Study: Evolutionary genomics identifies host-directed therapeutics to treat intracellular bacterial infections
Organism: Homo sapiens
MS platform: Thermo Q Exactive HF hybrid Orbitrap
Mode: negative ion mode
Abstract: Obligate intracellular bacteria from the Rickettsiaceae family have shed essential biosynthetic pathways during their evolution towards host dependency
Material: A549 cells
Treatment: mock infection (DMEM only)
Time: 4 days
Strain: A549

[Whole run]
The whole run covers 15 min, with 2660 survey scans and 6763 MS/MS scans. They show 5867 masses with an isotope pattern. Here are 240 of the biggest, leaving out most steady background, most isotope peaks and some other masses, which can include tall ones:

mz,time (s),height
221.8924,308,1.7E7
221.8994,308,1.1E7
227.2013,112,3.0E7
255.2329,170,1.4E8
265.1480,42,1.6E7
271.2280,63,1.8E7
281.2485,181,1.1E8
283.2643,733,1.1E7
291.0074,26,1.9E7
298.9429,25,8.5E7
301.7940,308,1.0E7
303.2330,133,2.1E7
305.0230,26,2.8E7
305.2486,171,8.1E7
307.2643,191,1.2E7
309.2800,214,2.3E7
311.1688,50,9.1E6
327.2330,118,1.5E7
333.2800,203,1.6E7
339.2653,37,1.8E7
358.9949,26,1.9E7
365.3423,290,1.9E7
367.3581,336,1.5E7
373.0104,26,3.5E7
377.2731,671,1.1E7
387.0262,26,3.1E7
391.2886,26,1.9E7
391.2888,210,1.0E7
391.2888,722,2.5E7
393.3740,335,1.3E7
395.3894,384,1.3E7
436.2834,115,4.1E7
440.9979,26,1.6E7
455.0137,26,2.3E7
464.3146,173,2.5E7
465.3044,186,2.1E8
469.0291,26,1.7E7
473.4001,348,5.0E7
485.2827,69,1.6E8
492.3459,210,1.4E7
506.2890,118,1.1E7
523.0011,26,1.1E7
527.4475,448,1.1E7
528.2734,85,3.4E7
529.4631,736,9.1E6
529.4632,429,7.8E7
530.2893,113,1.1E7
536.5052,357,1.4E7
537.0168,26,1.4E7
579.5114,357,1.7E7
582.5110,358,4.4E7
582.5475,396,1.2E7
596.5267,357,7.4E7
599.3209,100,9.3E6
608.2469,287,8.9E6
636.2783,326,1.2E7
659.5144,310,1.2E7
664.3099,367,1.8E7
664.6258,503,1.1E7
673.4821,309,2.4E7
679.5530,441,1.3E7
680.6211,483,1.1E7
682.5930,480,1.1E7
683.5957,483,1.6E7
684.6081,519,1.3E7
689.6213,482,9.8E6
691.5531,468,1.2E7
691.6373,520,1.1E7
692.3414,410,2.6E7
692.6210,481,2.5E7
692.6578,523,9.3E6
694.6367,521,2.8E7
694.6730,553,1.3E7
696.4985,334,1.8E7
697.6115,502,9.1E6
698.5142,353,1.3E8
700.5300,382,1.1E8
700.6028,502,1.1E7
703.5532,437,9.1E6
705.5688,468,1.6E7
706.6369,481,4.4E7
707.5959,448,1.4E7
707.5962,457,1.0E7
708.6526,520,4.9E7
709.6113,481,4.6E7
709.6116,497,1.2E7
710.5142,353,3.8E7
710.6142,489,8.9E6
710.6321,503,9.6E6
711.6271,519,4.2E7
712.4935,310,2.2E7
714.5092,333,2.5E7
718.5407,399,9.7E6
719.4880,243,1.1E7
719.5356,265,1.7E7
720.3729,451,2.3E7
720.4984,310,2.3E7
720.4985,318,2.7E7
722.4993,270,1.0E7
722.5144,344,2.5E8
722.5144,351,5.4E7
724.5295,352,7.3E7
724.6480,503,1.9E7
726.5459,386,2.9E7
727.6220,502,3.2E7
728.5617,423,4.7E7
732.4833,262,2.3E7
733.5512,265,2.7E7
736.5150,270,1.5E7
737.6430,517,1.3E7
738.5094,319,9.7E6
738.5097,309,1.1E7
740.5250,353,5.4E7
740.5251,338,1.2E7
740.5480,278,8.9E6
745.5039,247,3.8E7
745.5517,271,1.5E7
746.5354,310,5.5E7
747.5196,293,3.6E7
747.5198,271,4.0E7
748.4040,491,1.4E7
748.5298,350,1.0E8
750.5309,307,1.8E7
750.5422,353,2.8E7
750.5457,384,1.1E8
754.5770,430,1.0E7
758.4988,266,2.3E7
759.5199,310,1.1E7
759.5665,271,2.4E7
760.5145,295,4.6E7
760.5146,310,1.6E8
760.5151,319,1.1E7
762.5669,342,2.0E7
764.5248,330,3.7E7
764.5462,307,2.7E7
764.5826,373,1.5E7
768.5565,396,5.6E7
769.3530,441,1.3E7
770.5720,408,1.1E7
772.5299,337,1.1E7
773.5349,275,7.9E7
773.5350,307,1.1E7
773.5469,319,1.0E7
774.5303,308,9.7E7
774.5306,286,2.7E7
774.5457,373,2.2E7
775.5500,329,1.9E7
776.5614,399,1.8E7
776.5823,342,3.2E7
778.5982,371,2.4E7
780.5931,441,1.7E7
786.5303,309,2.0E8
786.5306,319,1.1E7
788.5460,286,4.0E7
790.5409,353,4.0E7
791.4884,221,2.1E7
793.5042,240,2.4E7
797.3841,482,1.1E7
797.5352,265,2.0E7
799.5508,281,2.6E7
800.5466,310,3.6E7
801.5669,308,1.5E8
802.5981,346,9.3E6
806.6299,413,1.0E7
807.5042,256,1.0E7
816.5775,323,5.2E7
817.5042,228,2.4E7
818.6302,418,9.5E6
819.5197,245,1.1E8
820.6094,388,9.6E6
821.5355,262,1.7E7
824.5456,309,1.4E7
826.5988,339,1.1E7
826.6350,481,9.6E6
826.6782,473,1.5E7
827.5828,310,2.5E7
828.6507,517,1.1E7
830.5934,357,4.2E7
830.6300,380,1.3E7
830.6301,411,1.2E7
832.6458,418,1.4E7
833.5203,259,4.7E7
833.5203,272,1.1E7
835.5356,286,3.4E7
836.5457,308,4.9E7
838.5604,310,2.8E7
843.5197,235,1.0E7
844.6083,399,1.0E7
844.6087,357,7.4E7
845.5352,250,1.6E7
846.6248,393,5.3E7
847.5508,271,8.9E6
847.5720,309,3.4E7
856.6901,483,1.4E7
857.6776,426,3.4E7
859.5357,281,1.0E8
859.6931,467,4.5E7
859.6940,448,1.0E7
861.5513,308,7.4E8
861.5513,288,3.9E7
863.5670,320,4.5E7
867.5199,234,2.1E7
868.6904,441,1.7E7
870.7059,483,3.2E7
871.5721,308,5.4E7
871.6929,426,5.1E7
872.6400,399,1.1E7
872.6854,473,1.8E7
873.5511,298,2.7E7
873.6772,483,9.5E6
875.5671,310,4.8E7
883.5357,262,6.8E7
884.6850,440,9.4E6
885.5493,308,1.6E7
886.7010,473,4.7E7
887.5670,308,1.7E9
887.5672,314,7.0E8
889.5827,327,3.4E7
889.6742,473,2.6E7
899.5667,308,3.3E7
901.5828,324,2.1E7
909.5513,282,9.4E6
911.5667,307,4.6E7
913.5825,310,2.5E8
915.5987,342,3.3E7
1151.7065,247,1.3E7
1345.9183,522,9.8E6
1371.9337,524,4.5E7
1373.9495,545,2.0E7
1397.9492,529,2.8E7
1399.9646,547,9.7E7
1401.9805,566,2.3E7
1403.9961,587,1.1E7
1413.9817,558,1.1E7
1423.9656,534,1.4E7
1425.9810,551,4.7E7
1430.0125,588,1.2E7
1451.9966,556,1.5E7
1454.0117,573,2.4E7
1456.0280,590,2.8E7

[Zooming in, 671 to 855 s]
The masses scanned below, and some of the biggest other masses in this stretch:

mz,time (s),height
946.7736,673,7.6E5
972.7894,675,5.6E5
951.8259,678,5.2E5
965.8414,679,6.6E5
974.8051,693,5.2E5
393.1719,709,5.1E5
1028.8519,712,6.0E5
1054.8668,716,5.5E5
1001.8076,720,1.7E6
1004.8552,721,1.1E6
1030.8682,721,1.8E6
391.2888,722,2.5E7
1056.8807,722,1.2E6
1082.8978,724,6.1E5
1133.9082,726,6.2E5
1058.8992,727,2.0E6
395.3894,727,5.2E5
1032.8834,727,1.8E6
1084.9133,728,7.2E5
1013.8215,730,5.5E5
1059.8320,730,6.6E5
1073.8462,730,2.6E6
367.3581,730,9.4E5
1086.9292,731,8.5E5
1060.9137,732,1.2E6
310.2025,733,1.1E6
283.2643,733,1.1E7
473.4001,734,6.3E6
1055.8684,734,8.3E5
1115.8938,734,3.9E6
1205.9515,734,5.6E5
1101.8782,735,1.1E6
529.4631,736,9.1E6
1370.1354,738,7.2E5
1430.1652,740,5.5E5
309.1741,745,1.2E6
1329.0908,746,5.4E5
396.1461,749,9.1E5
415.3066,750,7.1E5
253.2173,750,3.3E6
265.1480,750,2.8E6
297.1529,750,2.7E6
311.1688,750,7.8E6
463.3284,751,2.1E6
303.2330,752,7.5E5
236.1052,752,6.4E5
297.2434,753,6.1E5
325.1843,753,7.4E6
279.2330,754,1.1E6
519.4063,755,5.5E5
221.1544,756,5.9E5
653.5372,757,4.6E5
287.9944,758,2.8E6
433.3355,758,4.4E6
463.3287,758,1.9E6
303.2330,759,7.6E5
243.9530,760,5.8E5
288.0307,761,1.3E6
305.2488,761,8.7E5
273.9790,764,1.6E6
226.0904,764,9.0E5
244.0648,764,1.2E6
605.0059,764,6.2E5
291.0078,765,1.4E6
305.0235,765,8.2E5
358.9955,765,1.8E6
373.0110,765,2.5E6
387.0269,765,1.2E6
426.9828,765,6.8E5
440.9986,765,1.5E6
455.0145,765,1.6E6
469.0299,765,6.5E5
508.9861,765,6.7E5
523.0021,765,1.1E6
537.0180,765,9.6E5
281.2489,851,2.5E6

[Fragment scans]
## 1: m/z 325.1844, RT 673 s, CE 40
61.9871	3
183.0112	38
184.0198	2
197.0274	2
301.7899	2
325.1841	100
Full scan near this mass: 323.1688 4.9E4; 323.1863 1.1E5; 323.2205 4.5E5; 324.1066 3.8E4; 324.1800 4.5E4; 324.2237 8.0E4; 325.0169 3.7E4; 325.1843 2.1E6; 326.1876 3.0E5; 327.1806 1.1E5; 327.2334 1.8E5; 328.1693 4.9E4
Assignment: Tentatively 4-dodecan-6-ylbenzenesulfonic acid, CCCCCCC(CCCCC)c1ccc(S(=O)(=O)O)cc1 or a related isomer (C18H30O3S, [M-H]-). Class: Benzene and substituted derivatives.
Peak formulas, by exact mass:
- 183.0112: C8H7O3S-
- 197.0274: C9H9O3S-
- 325.1841: C18H29O3S- precursor

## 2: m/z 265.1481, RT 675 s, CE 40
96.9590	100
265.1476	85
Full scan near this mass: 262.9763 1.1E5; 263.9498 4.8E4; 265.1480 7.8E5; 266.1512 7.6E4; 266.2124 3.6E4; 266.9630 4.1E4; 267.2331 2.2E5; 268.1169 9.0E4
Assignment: Composition C12H25O4S-; not identified further. This scan alone may not settle the call.

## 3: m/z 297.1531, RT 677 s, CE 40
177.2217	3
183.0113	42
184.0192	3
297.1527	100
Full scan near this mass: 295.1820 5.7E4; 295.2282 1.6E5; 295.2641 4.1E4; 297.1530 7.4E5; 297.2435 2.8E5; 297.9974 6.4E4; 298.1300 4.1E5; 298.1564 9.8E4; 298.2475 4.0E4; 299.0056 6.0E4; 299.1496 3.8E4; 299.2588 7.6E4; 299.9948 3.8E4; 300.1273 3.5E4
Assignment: Best ion formula, uncertain: C16H25O3S-.
Chance of each structure for C16H26O3S [M-H]-:
- 12% 4-decylbenzenesulfonic acid, CCCCCCCCCCc1ccc(S(=O)(=O)O)cc1
- 3% 4-decan-3-ylbenzenesulfonic acid, CCCCCCCC(CC)c1ccc(S(=O)(=O)O)cc1
- 85% other
Peak formulas, by exact mass:
- 183.0113: C8H7O3S-
- 297.1527: C16H25O3S- precursor

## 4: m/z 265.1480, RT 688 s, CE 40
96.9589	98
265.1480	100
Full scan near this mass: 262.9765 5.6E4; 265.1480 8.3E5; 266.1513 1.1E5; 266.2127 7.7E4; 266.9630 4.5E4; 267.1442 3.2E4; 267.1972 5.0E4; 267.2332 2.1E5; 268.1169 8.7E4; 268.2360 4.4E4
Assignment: Best ion formula, uncertain: C12H25O4S-.

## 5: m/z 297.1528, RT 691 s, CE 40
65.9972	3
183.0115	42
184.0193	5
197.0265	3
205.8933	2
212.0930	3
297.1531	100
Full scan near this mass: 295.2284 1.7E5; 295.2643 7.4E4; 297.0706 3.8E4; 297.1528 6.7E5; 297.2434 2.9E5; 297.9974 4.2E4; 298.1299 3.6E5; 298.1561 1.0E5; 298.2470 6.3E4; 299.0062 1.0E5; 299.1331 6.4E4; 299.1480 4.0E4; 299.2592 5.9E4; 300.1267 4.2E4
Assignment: Reads as metal adduct ion.

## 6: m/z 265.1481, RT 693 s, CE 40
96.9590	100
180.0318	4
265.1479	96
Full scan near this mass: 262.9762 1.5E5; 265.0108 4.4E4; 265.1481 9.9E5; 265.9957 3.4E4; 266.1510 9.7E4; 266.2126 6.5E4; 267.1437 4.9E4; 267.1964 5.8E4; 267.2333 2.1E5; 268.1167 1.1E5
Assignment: Best ion formula, uncertain: C12H25O4S-. This scan alone may not settle the call.

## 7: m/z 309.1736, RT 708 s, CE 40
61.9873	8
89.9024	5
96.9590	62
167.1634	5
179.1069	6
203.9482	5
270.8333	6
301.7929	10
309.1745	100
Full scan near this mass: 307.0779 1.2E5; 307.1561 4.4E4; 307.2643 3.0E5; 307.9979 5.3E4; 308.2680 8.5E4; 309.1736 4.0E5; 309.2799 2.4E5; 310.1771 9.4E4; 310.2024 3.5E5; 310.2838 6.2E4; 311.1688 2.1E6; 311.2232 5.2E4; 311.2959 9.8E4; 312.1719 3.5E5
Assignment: Composition C14H29O5S-; not identified further. This scan alone may not settle the call.

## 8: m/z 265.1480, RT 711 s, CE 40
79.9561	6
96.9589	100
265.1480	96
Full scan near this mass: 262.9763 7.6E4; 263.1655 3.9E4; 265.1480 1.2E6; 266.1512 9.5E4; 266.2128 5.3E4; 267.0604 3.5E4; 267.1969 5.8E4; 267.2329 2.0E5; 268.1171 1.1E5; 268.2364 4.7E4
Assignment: Composition C12H25O4S-; not identified further. This scan alone may not settle the call.

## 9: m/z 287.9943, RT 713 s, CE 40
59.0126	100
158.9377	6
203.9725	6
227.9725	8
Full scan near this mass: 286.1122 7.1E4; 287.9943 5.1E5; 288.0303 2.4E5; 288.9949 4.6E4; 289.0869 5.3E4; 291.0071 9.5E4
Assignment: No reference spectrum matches. Formula candidates: C8H6N3O7S- 0.13.

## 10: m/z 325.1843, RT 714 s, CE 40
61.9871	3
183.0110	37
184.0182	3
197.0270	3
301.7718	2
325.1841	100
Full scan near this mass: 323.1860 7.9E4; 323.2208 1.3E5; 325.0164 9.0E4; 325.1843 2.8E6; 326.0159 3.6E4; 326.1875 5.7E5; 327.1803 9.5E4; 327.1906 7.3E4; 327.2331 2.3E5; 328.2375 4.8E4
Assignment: C18H29O3S-; most likely C18H30O3S as [M-H]-. No structure assigned. Class: Benzene and substituted derivatives. This scan alone may not settle the call.
Chance of each structure for C18H30O3S [M-H]-:
- 16% 4-dodecan-3-ylbenzenesulfonic acid, CCCCCCCCCC(CC)c1ccc(S(=O)(=O)O)cc1
- 11% 4-dodecan-6-ylbenzenesulfonic acid, CCCCCCC(CCCCC)c1ccc(S(=O)(=O)O)cc1
- 6% 4-dodecan-2-ylbenzenesulfonic acid, CCCCCCCCCCC(C)c1ccc(S(=O)(=O)O)cc1
- 5% Dodecylbenzenesulfonic acid, CCCCCCCCCCCCc1ccc(S(=O)(=O)O)cc1
- 62% other
Peak formulas, by exact mass:
- 183.0110: C8H7O3S-
- 197.0270: C9H9O3S-
- 325.1841: C18H29O3S- precursor

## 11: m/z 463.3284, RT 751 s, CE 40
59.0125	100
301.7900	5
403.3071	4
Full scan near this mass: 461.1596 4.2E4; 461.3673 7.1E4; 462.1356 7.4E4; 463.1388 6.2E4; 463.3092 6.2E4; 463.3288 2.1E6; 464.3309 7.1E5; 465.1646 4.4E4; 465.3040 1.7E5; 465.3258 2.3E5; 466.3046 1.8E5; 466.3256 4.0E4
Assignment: Best ion formula, uncertain: C24H47O8-. This scan alone may not settle the call.

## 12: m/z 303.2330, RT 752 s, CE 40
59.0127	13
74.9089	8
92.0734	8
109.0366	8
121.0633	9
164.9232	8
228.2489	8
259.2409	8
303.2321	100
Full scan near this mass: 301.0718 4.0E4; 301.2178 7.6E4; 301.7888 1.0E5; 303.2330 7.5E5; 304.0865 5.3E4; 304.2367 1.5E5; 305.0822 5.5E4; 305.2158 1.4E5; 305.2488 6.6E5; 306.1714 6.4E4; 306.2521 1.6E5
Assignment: Composition C20H31O2-; not identified further. This scan alone may not settle the call.

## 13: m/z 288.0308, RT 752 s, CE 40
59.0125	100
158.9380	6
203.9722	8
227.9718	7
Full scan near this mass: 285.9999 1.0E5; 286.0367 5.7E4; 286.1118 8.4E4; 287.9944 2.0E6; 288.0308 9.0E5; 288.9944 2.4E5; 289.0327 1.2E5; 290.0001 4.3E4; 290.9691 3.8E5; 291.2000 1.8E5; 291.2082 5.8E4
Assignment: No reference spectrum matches. Formula candidates: C9H10N3O6S- 0.09. The spectrum may be mixed.

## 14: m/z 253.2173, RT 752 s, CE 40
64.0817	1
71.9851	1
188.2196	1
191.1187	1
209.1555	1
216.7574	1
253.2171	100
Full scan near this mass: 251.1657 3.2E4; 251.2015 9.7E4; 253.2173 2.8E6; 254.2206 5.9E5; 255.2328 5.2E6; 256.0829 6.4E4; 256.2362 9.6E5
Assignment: Best ion formula, uncertain: C16H29O2-. This scan alone may not settle the call.

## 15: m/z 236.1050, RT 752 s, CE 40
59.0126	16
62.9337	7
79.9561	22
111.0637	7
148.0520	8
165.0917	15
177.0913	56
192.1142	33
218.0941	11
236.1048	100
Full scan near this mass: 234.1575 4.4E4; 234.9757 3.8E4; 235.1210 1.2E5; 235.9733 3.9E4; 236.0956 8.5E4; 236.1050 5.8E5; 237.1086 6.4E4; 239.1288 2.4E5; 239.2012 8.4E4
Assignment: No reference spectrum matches. Formula: undetermined. Precursor loses H2O to 218.0941, CO2 to 192.1142.

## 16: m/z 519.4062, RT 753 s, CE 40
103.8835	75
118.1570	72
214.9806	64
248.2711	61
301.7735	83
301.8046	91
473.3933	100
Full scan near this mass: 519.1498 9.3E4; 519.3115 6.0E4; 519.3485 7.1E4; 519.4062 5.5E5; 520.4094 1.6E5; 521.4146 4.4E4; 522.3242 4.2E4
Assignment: Best ion formula, uncertain: C32H55O5-. This scan alone may not settle the call. Some main peaks are unassigned, so the spectrum may be mixed.

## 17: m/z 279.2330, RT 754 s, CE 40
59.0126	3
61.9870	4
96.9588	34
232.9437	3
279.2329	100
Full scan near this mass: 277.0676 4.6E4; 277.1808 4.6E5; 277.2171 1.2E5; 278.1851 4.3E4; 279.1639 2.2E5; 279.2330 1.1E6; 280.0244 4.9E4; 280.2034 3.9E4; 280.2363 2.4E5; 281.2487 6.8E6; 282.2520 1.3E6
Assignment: Best ion formula, uncertain: C18H31O2-. This scan alone may not settle the call.

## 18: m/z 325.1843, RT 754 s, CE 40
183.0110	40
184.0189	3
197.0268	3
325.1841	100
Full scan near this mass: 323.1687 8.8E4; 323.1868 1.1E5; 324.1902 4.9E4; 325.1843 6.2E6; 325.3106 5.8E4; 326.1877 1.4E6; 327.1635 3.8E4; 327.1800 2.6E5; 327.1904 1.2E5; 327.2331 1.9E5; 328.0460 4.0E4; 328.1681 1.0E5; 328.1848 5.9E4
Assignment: C18H29O3S-; most likely C18H30O3S as [M-H]-. No structure assigned. This scan alone may not settle the call.
Chance of each structure for C18H30O3S [M-H]-:
- 16% 4-dodecan-3-ylbenzenesulfonic acid, CCCCCCCCCC(CC)c1ccc(S(=O)(=O)O)cc1
- 11% 4-dodecan-6-ylbenzenesulfonic acid, CCCCCCC(CCCCC)c1ccc(S(=O)(=O)O)cc1
- 6% 4-dodecan-2-ylbenzenesulfonic acid, CCCCCCCCCCC(C)c1ccc(S(=O)(=O)O)cc1
- 5% Dodecylbenzenesulfonic acid, CCCCCCCCCCCCc1ccc(S(=O)(=O)O)cc1
- 62% other
Peak formulas, by exact mass:
- 183.0110: C8H7O3S-
- 197.0268: C9H9O3S-
- 325.1841: C18H29O3S- precursor

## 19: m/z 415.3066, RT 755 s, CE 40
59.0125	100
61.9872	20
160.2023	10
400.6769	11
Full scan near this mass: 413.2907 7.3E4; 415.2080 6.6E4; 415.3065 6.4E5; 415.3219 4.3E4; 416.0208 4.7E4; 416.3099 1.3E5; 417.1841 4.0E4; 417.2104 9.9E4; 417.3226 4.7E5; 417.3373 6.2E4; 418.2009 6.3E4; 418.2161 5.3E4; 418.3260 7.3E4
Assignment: Best ion formula, uncertain: C23H43O6-. This scan alone may not settle the call.

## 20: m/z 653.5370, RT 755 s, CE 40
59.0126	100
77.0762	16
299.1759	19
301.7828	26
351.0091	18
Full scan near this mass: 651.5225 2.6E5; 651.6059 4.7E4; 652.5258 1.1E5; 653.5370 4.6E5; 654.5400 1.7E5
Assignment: Best ion formula, uncertain: C39H73O7-.

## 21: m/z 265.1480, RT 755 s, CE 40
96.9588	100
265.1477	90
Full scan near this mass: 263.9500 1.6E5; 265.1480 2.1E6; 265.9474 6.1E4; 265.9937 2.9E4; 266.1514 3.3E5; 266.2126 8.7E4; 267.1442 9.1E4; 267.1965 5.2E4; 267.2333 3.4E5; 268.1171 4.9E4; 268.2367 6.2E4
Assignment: Composition C12H25O4S-; not identified further. This scan alone may not settle the call.

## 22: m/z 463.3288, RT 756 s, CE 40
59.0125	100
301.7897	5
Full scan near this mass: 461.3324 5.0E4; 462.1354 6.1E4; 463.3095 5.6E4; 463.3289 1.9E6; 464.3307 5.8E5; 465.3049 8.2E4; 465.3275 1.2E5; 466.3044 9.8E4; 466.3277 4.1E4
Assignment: Best ion formula, uncertain: C24H47O8-.

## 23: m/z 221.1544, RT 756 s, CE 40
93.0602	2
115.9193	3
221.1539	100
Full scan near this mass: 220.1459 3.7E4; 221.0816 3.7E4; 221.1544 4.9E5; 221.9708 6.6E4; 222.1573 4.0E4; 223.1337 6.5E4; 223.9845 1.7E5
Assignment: Best ion formula, uncertain: C14H21O2-. This scan alone may not settle the call.

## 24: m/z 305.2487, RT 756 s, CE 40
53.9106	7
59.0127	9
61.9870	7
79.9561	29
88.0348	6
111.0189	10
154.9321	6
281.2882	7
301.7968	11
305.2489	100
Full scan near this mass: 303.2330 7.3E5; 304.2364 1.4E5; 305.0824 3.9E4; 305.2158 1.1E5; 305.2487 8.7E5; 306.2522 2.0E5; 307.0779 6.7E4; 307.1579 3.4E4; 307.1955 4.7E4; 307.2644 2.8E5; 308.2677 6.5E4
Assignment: Best ion formula, uncertain: C20H33O2-. This scan alone may not settle the call.

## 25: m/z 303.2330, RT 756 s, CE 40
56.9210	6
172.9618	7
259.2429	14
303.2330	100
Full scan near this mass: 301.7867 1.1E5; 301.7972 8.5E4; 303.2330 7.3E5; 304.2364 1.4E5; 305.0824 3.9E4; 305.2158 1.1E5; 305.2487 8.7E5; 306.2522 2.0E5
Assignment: C20H31O2-; most likely C20H32O2 as [M-H]-. No structure assigned. This scan alone may not settle the call.
Peak formulas, by exact mass:
- 259.2429: C19H31-
- 303.2330: C20H31O2- precursor

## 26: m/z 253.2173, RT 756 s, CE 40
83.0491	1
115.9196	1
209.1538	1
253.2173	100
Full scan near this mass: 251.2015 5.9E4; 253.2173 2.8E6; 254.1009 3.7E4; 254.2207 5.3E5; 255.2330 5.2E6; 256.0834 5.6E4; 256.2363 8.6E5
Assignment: Best ion formula, uncertain: C16H29O2-. This scan alone may not settle the call.

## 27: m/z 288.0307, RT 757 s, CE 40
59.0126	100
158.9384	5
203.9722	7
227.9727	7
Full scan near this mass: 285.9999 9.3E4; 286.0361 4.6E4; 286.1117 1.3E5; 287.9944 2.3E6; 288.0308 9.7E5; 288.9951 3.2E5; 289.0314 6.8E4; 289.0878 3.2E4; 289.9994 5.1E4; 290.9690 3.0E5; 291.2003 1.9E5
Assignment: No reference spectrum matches. Formula candidates: C9H10N3O6S- 0.08. The spectrum may be mixed.

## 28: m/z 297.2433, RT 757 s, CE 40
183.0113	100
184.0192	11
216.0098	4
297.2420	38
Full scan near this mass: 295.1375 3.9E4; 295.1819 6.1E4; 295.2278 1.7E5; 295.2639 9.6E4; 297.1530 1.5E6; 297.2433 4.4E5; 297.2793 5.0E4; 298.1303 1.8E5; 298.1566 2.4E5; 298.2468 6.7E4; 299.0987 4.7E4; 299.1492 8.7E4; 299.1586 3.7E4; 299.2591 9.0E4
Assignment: Composition C18H33O3-; not identified further. The spectrum may be mixed.

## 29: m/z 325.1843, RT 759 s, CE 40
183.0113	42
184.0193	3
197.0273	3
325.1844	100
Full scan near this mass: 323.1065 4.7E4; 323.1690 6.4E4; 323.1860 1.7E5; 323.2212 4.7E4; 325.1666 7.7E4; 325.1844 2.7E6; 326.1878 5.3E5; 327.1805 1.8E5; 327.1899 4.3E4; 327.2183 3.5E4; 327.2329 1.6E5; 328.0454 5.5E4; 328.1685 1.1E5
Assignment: Tentatively 4-dodecan-6-ylbenzenesulfonic acid, CCCCCCC(CCCCC)c1ccc(S(=O)(=O)O)cc1 or a related isomer (C18H30O3S, [M-H]-). Class: Benzene and substituted derivatives.
Peak formulas, by exact mass:
- 183.0113: C8H7O3S-
- 197.0273: C9H9O3S-
- 325.1844: C18H29O3S- precursor

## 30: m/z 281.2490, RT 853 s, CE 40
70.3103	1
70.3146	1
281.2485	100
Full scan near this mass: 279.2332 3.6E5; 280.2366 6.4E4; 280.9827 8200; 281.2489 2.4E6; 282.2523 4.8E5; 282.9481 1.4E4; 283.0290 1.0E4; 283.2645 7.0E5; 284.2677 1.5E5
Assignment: Best ion formula, uncertain: C18H33O2-. This scan alone may not settle the call.

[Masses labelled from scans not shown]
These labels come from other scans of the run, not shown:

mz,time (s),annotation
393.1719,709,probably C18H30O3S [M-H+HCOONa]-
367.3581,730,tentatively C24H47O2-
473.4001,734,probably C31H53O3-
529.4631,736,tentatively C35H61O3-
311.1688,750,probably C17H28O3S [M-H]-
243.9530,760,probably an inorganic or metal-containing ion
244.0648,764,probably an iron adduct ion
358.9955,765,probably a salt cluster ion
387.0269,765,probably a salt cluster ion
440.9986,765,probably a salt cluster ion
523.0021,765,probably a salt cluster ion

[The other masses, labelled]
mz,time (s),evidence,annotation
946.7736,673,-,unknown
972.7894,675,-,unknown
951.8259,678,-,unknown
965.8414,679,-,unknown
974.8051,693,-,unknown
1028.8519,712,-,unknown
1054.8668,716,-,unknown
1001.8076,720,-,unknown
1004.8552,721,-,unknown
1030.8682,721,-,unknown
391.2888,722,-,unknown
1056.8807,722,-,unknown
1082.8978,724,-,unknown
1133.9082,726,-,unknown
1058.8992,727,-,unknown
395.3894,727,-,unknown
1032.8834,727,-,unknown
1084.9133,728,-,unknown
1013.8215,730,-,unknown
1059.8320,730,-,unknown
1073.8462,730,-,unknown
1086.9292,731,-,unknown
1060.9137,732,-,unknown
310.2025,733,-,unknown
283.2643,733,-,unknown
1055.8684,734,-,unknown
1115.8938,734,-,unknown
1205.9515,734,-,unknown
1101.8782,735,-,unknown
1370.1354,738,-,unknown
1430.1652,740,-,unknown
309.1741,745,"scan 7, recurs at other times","probably C14H29O5S- (perhaps background, or a peak's tail)"
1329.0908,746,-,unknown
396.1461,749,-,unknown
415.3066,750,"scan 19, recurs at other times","tentatively C23H43O6- (perhaps background, or a peak's tail)"
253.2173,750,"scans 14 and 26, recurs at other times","tentatively C16H29O2- (perhaps background, or a peak's tail)"
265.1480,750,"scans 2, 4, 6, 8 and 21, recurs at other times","probably C12H25O4S- (perhaps background, or a peak's tail)"
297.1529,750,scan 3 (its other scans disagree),tentatively C16H25O3S-
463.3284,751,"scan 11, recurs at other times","tentatively C24H47O8- (perhaps background, or a peak's tail)"
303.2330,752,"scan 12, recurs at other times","probably C20H31O2- (perhaps background, or a peak's tail)"
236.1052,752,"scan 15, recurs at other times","unknown (perhaps background, or a peak's tail)"
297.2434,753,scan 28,probably C18H33O3- (the spectrum may be mixed)
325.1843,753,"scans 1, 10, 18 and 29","tentatively 4-dodecan-6-ylbenzenesulfonic acid or an isomer, C18H30O3S [M-H]-, usually a lab contaminant"
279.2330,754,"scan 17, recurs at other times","tentatively C18H31O2- (perhaps background, or a peak's tail)"
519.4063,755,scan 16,tentatively C32H55O5- (the spectrum may be mixed)
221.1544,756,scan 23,tentatively C14H21O2-
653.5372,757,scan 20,tentatively C39H73O7-
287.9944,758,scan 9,unknown
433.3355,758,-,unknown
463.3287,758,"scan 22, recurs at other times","tentatively C24H47O8- (perhaps background, or a peak's tail)"
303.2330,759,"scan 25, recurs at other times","probably C20H32O2 [M-H]- (perhaps background, or a peak's tail)"
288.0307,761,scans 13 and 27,unknown
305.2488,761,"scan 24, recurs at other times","tentatively C20H33O2- (perhaps background, or a peak's tail)"
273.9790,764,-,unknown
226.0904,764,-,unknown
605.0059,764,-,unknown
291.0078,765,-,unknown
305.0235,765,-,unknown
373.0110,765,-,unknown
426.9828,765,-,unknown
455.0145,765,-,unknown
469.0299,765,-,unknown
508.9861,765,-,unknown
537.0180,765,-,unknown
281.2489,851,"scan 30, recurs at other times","tentatively C18H33O2- (perhaps background, or a peak's tail)"